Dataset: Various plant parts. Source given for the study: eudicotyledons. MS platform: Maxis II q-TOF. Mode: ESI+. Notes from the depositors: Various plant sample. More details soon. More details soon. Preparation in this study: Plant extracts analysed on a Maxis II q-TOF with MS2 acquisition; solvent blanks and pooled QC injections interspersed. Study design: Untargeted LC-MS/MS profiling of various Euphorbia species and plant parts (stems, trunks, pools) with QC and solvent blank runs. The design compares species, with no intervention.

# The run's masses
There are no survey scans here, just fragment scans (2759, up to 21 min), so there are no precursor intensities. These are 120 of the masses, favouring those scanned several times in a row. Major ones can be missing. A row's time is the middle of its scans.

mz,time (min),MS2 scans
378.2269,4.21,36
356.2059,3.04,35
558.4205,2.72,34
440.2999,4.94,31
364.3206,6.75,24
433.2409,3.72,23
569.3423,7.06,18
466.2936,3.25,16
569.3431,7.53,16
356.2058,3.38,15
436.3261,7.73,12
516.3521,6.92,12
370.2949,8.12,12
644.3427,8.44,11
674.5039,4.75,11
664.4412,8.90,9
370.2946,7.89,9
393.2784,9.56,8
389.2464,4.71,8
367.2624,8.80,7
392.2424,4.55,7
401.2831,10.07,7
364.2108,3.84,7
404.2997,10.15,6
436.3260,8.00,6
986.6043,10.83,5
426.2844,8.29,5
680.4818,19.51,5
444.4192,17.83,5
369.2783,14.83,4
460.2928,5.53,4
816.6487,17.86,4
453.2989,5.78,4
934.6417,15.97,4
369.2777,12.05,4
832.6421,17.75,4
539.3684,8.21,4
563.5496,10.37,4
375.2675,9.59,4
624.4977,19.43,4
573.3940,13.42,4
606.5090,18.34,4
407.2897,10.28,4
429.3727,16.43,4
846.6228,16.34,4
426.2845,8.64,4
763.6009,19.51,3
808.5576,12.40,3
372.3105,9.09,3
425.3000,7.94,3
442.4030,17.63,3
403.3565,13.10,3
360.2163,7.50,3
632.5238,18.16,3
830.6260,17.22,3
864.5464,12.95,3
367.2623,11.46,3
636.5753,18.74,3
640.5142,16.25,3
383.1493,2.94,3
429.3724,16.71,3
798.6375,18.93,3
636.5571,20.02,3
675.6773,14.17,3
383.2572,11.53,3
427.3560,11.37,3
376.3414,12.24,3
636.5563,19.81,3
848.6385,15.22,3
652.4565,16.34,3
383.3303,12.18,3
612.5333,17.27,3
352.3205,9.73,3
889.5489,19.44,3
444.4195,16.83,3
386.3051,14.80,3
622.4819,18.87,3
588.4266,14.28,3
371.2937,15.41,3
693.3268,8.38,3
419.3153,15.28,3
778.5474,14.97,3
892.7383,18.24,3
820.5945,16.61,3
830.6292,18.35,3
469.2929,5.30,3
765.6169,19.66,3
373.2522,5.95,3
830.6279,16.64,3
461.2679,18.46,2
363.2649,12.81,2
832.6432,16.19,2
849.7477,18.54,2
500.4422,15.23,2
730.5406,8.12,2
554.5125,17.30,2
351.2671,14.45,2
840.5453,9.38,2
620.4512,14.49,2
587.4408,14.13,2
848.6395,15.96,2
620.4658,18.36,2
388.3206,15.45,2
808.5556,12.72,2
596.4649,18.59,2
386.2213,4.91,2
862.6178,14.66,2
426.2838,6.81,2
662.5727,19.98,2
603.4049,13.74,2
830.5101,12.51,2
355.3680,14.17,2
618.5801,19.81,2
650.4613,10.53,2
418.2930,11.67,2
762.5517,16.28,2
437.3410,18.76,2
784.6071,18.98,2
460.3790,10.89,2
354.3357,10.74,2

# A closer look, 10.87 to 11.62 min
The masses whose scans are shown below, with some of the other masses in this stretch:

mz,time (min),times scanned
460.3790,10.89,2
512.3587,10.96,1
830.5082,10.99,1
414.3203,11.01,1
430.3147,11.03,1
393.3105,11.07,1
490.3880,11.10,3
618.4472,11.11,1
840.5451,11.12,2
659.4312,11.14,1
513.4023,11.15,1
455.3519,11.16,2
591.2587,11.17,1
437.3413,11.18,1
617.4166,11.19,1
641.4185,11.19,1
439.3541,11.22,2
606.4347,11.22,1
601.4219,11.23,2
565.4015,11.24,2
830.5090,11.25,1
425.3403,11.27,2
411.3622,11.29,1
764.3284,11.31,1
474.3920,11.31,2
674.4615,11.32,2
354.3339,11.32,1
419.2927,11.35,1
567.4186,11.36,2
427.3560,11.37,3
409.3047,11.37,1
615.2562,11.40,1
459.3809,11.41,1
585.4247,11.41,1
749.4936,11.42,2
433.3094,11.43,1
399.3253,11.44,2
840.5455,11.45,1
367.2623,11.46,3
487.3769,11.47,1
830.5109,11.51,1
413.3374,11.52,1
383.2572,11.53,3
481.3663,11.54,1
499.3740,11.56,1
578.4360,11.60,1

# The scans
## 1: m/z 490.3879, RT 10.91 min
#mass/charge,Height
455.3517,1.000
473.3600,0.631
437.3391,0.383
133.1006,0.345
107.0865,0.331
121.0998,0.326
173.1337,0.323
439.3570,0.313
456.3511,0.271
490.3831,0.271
Ion formula C30H52NO4+; adduct and structure open.

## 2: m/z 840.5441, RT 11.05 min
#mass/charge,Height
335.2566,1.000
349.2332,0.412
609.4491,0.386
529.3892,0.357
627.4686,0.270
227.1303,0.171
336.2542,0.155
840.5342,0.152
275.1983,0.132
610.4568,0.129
Unassigned.

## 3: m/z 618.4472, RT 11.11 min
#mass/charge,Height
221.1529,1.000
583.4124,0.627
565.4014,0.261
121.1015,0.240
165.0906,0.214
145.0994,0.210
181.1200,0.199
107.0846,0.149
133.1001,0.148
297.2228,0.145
C40H60NO4+; most likely C40H56O4 as [M+NH4]+. No structure assigned. Estimated probability 0.95. Class: Prenol lipids.
Fragment ions: 107.0846: C8H11+; 165.0906: C10H13O2+; 221.1529: C14H21O2+; 565.4014: C40H53O2+ loss of 2 H2O + NH3; 583.4124: C40H55O3+ loss of H2O + NH3
Structure candidates for C40H56O4 [M+NH4]+, most likely first: violaxanthin, CC(C=CC=C(C)C=CC12OC1(C)CC(O)CC2(C)C)=CC=CC=C(C)C=CC=C(C)C=CC12OC1(C)CC(O)CC2(C)C (0.05); 9'-cis-neoxanthin, CC(C=C=C1C(C)(C)CC(O)CC1(C)O)=CC=CC(C)=CC=CC=C(C)C=CC=C(C)C=CC12OC1(C)CC(O)CC2(C)C (0.05); Capsanthin-3,6-epoxide, CC(C=CC=C(C)C=CC(=O)C1(C)CC(O)CC1(C)C)=CC=CC=C(C)C=CC=C(C)C=CC12OC(CC1(C)C)CC2(C)O (0.03); not listed (0.87)

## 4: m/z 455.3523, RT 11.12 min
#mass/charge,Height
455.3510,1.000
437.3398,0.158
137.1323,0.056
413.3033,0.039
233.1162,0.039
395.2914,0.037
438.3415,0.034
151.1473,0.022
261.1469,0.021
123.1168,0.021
Tentative composition C30H47O3+. Estimated probability 0.84.
Fragment ions: 137.1323: C10H17+; 151.1473: C11H19+; 233.1162: C14H17O3+; 261.1469: C16H21O3+; 395.2914: C27H39O2+ loss of C3H8O; 413.3033: C27H41O3+ loss of C3H6; 437.3398: C30H45O2+ loss of H2O; 455.3510: precursor

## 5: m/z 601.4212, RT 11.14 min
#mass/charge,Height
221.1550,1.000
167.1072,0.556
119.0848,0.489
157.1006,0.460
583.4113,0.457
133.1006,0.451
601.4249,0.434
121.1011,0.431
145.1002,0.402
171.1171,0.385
Precursor loses H2O to 583.4113. By mass alone: 157.1006 C12H13+, 145.1002 C11H13+, 119.0848 C9H11+.

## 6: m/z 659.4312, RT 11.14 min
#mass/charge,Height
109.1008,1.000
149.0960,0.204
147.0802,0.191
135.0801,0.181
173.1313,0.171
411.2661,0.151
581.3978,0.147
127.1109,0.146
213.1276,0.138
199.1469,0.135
C42H58O6, [M+H]+: Fucoxanthin or an isomer (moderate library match). CC(=O)OC1CC(C)(C)C(=C=CC(C)=CC=CC(C)=CC=CC=C(C)C=CC=C(C)C(=O)CC23OC2(C)CC(O)CC3(C)C)C(C)(O)C1.
Fragment ions: 109.1008: C8H13+; 135.0801: C9H11O+; 147.0802: C10H11O+; 149.0960: C10H13O+; 199.1469: C15H19+; 213.1276: C15H17O+

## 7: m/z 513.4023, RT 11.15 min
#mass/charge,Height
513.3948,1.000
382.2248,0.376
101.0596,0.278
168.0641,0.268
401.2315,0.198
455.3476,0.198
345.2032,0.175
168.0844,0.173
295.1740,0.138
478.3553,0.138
By mass alone: 101.0596 C5H9O2+.

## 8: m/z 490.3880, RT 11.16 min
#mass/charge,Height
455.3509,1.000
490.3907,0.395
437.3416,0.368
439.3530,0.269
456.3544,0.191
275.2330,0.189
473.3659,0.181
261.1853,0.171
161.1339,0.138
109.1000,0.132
Ion formula C30H52NO4+; adduct and structure open. Estimated probability 0.95.
Fragment ions: 109.1000: C8H13+; 437.3416: C30H45O2+ loss of 2 H2O + NH3; 455.3509: C30H47O3+ loss of H2O + NH3; 490.3907: precursor

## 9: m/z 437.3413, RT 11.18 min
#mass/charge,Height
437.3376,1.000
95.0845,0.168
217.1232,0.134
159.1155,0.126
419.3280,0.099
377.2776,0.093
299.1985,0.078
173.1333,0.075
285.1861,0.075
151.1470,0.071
Tentative composition C30H45O2+.

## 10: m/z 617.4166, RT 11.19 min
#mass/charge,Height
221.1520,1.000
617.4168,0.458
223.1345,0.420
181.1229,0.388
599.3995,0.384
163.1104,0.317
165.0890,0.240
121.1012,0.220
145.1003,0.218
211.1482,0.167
By mass alone: 145.1003 C11H13+.

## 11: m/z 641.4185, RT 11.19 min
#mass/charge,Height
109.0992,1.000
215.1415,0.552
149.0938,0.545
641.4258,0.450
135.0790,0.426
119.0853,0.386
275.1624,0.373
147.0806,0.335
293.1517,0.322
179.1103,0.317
Elutes with scan 6, and together they fit one molecule, C42H58O6, as [M+H]+ there and [M+H-H2O]+ here. That would make the ion C42H57O5+.

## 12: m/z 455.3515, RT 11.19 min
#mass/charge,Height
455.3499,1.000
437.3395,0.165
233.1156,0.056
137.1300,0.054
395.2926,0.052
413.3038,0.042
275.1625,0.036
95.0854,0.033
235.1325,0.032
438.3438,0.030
Ion formula C30H47O3+; adduct and structure open. Estimated probability 0.98.
Fragment ions: 95.0854: C7H11+; 233.1156: C14H17O3+; 235.1325: C14H19O3+; 275.1625: C17H23O3+; 395.2926: C27H39O2+ loss of C3H8O; 413.3038: C27H41O3+ loss of C3H6; 437.3395: C30H45O2+ loss of H2O; 455.3499: precursor
Structure candidates for C30H46O3 [M+H]+, most likely first: 3alpha-hydroxyolean-11-en-28,13beta-olide, CC1(C)CCC23CCC4(C)C5(C)CCC6C(C)(C)C(O)CCC6(C)C5C=CC4(OC2=O)C3C1 (0.08); CC(C)C1CCC2C1(C)CCC1(C)C3=C(C(=O)CC21C)C1(C)CCC(O)C(C)(C)C1CC3=O (0.05); Alstonic acid B, CC(C)C1CCC2C1(C)CCC1(C)C3=CCC4C(C)(C)C(=O)C3(CCC21C)C4(C)CC(=O)O (0.05); Mangiferonic acid, CC(=CCCC(C)C1CCC2(C)C3CCC4C(C)(C)C(=O)CCC45CC35CCC12C)C(=O)O (0.05); CC1(C)CCC23CCC4(C)C(=CCC5C6(C)CCC(O)C(C)(C)C6CCC54C)C2C1OC3=O (0.04); not listed (0.73)

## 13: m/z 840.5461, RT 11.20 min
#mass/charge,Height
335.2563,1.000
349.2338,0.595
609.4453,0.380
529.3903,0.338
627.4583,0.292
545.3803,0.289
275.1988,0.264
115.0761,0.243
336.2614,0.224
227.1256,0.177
No annotation.

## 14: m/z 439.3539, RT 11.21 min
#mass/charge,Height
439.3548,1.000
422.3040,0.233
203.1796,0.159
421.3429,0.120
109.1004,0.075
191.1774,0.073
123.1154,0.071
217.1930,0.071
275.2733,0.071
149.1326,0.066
Tentative composition C30H47O2+.

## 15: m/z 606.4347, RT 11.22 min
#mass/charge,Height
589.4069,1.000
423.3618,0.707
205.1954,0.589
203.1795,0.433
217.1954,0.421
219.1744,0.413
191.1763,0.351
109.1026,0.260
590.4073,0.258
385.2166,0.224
Tentative composition C35H60NO7+. Estimated probability 0.65.
Fragment ions: 203.1795: C15H23+; 219.1744: C15H23O+; 423.3618: C30H47O+; 589.4069: C35H57O7+ loss of NH3

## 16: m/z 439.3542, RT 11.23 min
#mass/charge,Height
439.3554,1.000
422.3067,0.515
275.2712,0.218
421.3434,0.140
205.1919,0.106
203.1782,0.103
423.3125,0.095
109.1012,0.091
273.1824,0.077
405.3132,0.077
Ion formula C30H47O2+; adduct and structure open. A better scan would help confirm this.

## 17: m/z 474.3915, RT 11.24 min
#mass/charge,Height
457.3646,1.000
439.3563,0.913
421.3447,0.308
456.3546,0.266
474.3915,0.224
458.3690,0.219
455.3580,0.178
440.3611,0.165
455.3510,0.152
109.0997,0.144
C30H52NO3+; most likely C30H48O3 as [M+NH4]+. No structure assigned. Estimated probability 0.94.
Fragment ions: 421.3447: C30H45O+ loss of 2 H2O + NH3; 439.3563: C30H47O2+ loss of H2O + NH3; 457.3646: C30H49O3+ loss of NH3; 474.3915: precursor

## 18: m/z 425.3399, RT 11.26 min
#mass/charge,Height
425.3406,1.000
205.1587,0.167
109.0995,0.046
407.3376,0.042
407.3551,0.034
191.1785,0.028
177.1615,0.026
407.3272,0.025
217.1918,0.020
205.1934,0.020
Ion formula C29H45O2+; adduct and structure open.

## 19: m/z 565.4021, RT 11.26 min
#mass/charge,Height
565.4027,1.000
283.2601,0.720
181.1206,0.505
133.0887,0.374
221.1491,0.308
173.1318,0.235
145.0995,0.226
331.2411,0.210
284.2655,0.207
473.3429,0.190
Tentative composition C40H53O2+. This ion alone may not settle the call.

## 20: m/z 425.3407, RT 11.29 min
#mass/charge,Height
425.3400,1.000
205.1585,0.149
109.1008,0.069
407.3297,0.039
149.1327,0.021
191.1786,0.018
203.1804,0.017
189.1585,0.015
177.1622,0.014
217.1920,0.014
Ion formula C29H45O2+; adduct and structure open. Estimated probability 0.98.
Fragment ions: 109.1008: C8H13+; 177.1622: C13H21+; 191.1786: C14H23+; 205.1585: C14H21O+; 407.3297: C29H43O+ loss of H2O; 425.3400: precursor
Structure candidates for C29H44O2 [M+H]+, most likely first: C=C(C)C1CCC2(C)CCC3(C=O)C(CCC4C5(C)CCC(=O)C(C)C5CCC43C)C12 (0.14); C=C(CC=CC(C)=O)C1CCC2(C)C1CCC1C3(C)CCC(=O)C(C)(C)C3CCC12C (0.12); CC(C)=CC(=O)CC(C)C1CCC2C3CC=C4C(C)(C)C(=O)CCC4(C)C3CCC12C (0.10); CC1(C)CCC2C(=O)CC3(C)C(=CCC4C5(C)CCC(=O)C(C)(C)C5CCC43C)C2C1 (0.08); not listed (0.56)

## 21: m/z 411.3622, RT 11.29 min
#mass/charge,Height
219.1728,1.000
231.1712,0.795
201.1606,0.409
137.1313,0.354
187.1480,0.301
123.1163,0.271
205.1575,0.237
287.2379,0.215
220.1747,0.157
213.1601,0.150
Ion formula C29H47O+; adduct and structure open. A better scan would help confirm this. Estimated probability 0.94.
Fragment ions: 137.1313: C10H17+; 187.1480: C14H19+; 205.1575: C14H21O+; 219.1728: C15H23O+
Structure candidates for C29H46O [M+H]+, most likely first: CC1(C)CCC2CCC3(C)C(=CCC4C5(C)CCC(=O)C(C)(C)C5CCC43C)C2C1 (0.17); CC1CCC2(C)CCC3(C)C(=CCC4C5(C)CCC(=O)C(C)C5CCC43C)C2C1C (0.04); not listed (0.79)

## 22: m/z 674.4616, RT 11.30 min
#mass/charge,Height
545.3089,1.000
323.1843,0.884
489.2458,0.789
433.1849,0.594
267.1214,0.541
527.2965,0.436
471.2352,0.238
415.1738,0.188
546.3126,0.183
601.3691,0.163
Tentatively CC(C)(C)c1cc(CCC(=O)OCC(CO)(CO)COC(=O)CCc2cc(C(C)(C)C)c(O)c(C(C)(C)C)c2)cc(C(C)(C)C)c1O or a related isomer (C39H60O8, [M+NH4]+). Estimated probability 0.52.
Fragment ions: 267.1214: C14H19O5+; 323.1843: C18H27O5+; 433.1849: C23H29O8+; 489.2458: C27H37O8+; 545.3089: C31H45O8+; 601.3691: C35H53O8+ loss of C4H11N
Structure candidates for C39H60O8 [M+NH4]+, most likely first: CC(C)(C)c1cc(CCC(=O)OCC(CO)(CO)COC(=O)CCc2cc(C(C)(C)C)c(O)c(C(C)(C)C)c2)cc(C(C)(C)C)c1O (0.43); not listed (0.57)

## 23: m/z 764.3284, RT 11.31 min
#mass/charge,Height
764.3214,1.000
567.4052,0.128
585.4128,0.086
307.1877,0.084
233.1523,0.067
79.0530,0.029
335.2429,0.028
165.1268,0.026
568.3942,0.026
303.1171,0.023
By mass alone: 165.1268 C11H17O+.

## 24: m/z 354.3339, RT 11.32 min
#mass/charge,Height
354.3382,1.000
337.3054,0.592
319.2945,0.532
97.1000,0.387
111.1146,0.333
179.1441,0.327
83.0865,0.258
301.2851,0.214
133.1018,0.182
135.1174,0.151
Unassigned.

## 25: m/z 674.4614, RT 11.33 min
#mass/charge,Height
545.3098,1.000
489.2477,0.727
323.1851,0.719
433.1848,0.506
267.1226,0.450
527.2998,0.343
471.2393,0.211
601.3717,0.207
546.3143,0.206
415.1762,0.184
Tentatively CC(C)(C)c1cc(CCC(=O)OCC(CO)(CO)COC(=O)CCc2cc(C(C)(C)C)c(O)c(C(C)(C)C)c2)cc(C(C)(C)C)c1O or a related isomer (C39H60O8, [M+NH4]+). Estimated probability 0.52. Class: Benzene and substituted derivatives.
Fragment ions: 267.1226: C14H19O5+; 323.1851: C18H27O5+; 433.1848: C23H29O8+; 489.2477: C27H37O8+; 545.3098: C31H45O8+; 601.3717: C35H53O8+ loss of C4H11N
Structure candidates for C39H60O8 [M+NH4]+, most likely first: CC(C)(C)c1cc(CCC(=O)OCC(CO)(CO)COC(=O)CCc2cc(C(C)(C)C)c(O)c(C(C)(C)C)c2)cc(C(C)(C)C)c1O (0.43); not listed (0.57)

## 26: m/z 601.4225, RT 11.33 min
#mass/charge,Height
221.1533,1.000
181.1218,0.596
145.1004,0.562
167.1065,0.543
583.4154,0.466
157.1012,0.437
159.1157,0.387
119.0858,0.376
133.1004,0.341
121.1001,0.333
Ion formula C40H57O4+; adduct and structure open. Estimated probability 1.00.
Fragment ions: 119.0858: C9H11+; 145.1004: C11H13+; 157.1012: C12H13+; 159.1157: C12H15+; 167.1065: C10H15O2+; 181.1218: C11H17O2+; 221.1533: C14H21O2+

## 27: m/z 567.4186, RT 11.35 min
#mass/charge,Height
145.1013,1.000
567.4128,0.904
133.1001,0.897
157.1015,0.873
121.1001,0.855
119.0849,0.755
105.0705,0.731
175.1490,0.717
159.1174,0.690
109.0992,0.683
By mass alone: 145.1013 C11H13+, 119.0849 C9H11+.

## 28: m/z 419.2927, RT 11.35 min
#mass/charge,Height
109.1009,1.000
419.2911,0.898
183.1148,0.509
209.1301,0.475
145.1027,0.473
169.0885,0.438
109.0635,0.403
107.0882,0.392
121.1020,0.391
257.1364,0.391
By mass alone: 109.1009 C8H13+.

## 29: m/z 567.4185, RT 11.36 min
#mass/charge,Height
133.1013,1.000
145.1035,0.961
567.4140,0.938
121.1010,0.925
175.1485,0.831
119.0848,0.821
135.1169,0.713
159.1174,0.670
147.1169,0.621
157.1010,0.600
By mass alone: 157.1010 C12H13+, 119.0848 C9H11+.

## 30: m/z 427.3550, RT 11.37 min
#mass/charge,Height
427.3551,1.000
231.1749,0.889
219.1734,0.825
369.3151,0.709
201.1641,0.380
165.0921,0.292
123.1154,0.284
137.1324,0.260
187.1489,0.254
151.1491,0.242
Tentative composition C29H47O2+.

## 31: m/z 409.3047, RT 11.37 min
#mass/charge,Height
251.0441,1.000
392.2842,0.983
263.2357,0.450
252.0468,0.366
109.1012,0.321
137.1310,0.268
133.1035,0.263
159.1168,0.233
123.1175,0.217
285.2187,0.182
By mass alone: 159.1168 C12H15+, 109.1012 C8H13+.

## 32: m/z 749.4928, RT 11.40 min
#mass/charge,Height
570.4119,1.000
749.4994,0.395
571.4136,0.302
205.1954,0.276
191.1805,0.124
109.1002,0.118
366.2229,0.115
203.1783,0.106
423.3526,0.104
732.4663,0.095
By mass alone: 109.1002 C8H13+.

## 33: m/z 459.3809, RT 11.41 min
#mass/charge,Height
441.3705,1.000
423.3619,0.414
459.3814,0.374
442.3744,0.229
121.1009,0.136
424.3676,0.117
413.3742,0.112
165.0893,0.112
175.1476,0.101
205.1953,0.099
Ion formula C30H51O3+; adduct and structure open. Estimated probability 1.00.
Fragment ions: 205.1953: C15H25+; 423.3619: C30H47O+ loss of 2 H2O; 441.3705: C30H49O2+ loss of H2O; 459.3814: precursor

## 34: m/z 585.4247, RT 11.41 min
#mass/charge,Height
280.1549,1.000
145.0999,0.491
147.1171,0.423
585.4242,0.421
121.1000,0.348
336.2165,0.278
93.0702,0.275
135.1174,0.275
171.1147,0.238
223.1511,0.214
Tentative composition C35H57N2O5+. Estimated probability 0.58.
Fragment ions: 93.0702: C7H9+; 145.0999: C11H13+; 280.1549: C18H20N2O+•; 336.2165: C19H30NO4+; 585.4242: precursor

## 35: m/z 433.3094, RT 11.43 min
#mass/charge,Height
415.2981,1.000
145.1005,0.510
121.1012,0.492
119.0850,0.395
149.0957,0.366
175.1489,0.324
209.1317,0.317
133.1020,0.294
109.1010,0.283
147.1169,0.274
Ion formula C30H41O2+; adduct and structure open. Estimated probability 0.99.
Fragment ions: 109.1010: C8H13+; 119.0850: C9H11+; 145.1005: C11H13+; 149.0957: C10H13O+; 209.1317: C16H17+; 415.2981: C30H39O+ loss of H2O
Structure candidates for C30H40O2 [M+H]+, most likely first: beta-Citraurin, CC(C=O)=CC=CC(C)=CC=CC=C(C)C=CC=C(C)C=CC1=C(C)CC(O)CC1(C)C (0.23); not listed (0.77)

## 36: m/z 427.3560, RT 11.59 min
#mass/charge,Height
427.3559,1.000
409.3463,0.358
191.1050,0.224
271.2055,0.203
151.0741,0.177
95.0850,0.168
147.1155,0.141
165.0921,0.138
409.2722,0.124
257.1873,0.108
Ion formula C29H47O2+; adduct and structure open. Estimated probability 0.98.
Fragment ions: 95.0850: C7H11+; 151.0741: C9H11O2+; 191.1050: C12H15O2+; 271.2055: C19H27O+; 409.3463: C29H45O+ loss of H2O; 427.3559: precursor

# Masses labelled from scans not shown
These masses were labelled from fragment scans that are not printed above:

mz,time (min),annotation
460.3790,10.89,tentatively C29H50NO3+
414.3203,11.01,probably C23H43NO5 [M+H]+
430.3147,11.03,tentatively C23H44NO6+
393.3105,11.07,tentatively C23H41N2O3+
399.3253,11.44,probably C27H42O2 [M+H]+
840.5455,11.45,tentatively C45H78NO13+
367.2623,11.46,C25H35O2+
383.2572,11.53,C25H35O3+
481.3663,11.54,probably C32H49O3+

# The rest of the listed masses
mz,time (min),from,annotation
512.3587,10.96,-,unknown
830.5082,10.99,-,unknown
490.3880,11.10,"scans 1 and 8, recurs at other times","probably C30H52NO4+ (perhaps background, or a peak's tail)"
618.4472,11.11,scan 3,probably C40H56O4 [M+NH4]+
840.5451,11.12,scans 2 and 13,unknown
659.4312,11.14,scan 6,"tentatively Fucoxanthin or an isomer, C42H58O6 [M+H]+"
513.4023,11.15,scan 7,unknown
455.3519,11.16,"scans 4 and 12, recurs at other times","tentatively C30H47O3+ (perhaps background, or a peak's tail)"
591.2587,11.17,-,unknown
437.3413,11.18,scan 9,tentatively C30H45O2+
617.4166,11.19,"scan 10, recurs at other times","unknown (perhaps background, or a peak's tail)"
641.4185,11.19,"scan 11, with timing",probably [M+H-H2O]+ of the molecule that gives 659.4312 (tentatively Fucoxanthin or an isomer)
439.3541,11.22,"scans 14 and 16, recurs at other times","tentatively C30H47O2+ (perhaps background, or a peak's tail)"
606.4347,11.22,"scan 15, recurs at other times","tentatively C35H60NO7+ (perhaps background, or a peak's tail)"
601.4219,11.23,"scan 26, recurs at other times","C40H57O4+ (perhaps background, or a peak's tail)"
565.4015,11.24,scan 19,tentatively C40H53O2+
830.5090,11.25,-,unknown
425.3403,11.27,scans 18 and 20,probably C29H45O2+
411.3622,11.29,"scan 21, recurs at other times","probably C29H47O+ (perhaps background, or a peak's tail)"
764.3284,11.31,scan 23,unknown
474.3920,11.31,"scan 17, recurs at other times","probably C30H48O3 [M+NH4]+ (perhaps background, or a peak's tail)"
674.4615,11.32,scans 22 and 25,"tentatively CC(C)(C)c1cc(CCC(=O)OCC(CO)(CO)COC(=O)CCc2cc(C(C)(C)C)c(O)c(C(C)(C)C)c2)cc(C(C)(C)C)c1O or an isomer, C39H60O8 [M+NH4]+, usually a lab contaminant"
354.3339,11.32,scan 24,unknown
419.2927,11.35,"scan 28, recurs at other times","unknown (perhaps background, or a peak's tail)"
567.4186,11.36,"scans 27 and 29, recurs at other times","unknown (perhaps background, or a peak's tail)"
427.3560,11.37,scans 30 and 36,tentatively C29H47O2+
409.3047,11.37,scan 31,unknown
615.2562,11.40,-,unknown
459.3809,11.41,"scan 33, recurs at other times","C30H51O3+ (perhaps background, or a peak's tail)"
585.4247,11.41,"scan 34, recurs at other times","tentatively C35H57N2O5+ (perhaps background, or a peak's tail)"
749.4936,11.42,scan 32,unknown
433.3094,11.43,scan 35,C30H41O2+
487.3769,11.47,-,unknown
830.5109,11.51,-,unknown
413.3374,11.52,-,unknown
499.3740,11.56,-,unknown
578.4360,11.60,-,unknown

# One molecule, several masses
- At 11.14 min, 2 masses probably come from one molecule, tentatively Fucoxanthin or an isomer (C42H58O6): 659.4312 [M+H]+ and 641.4185 [M+H-H2O]+.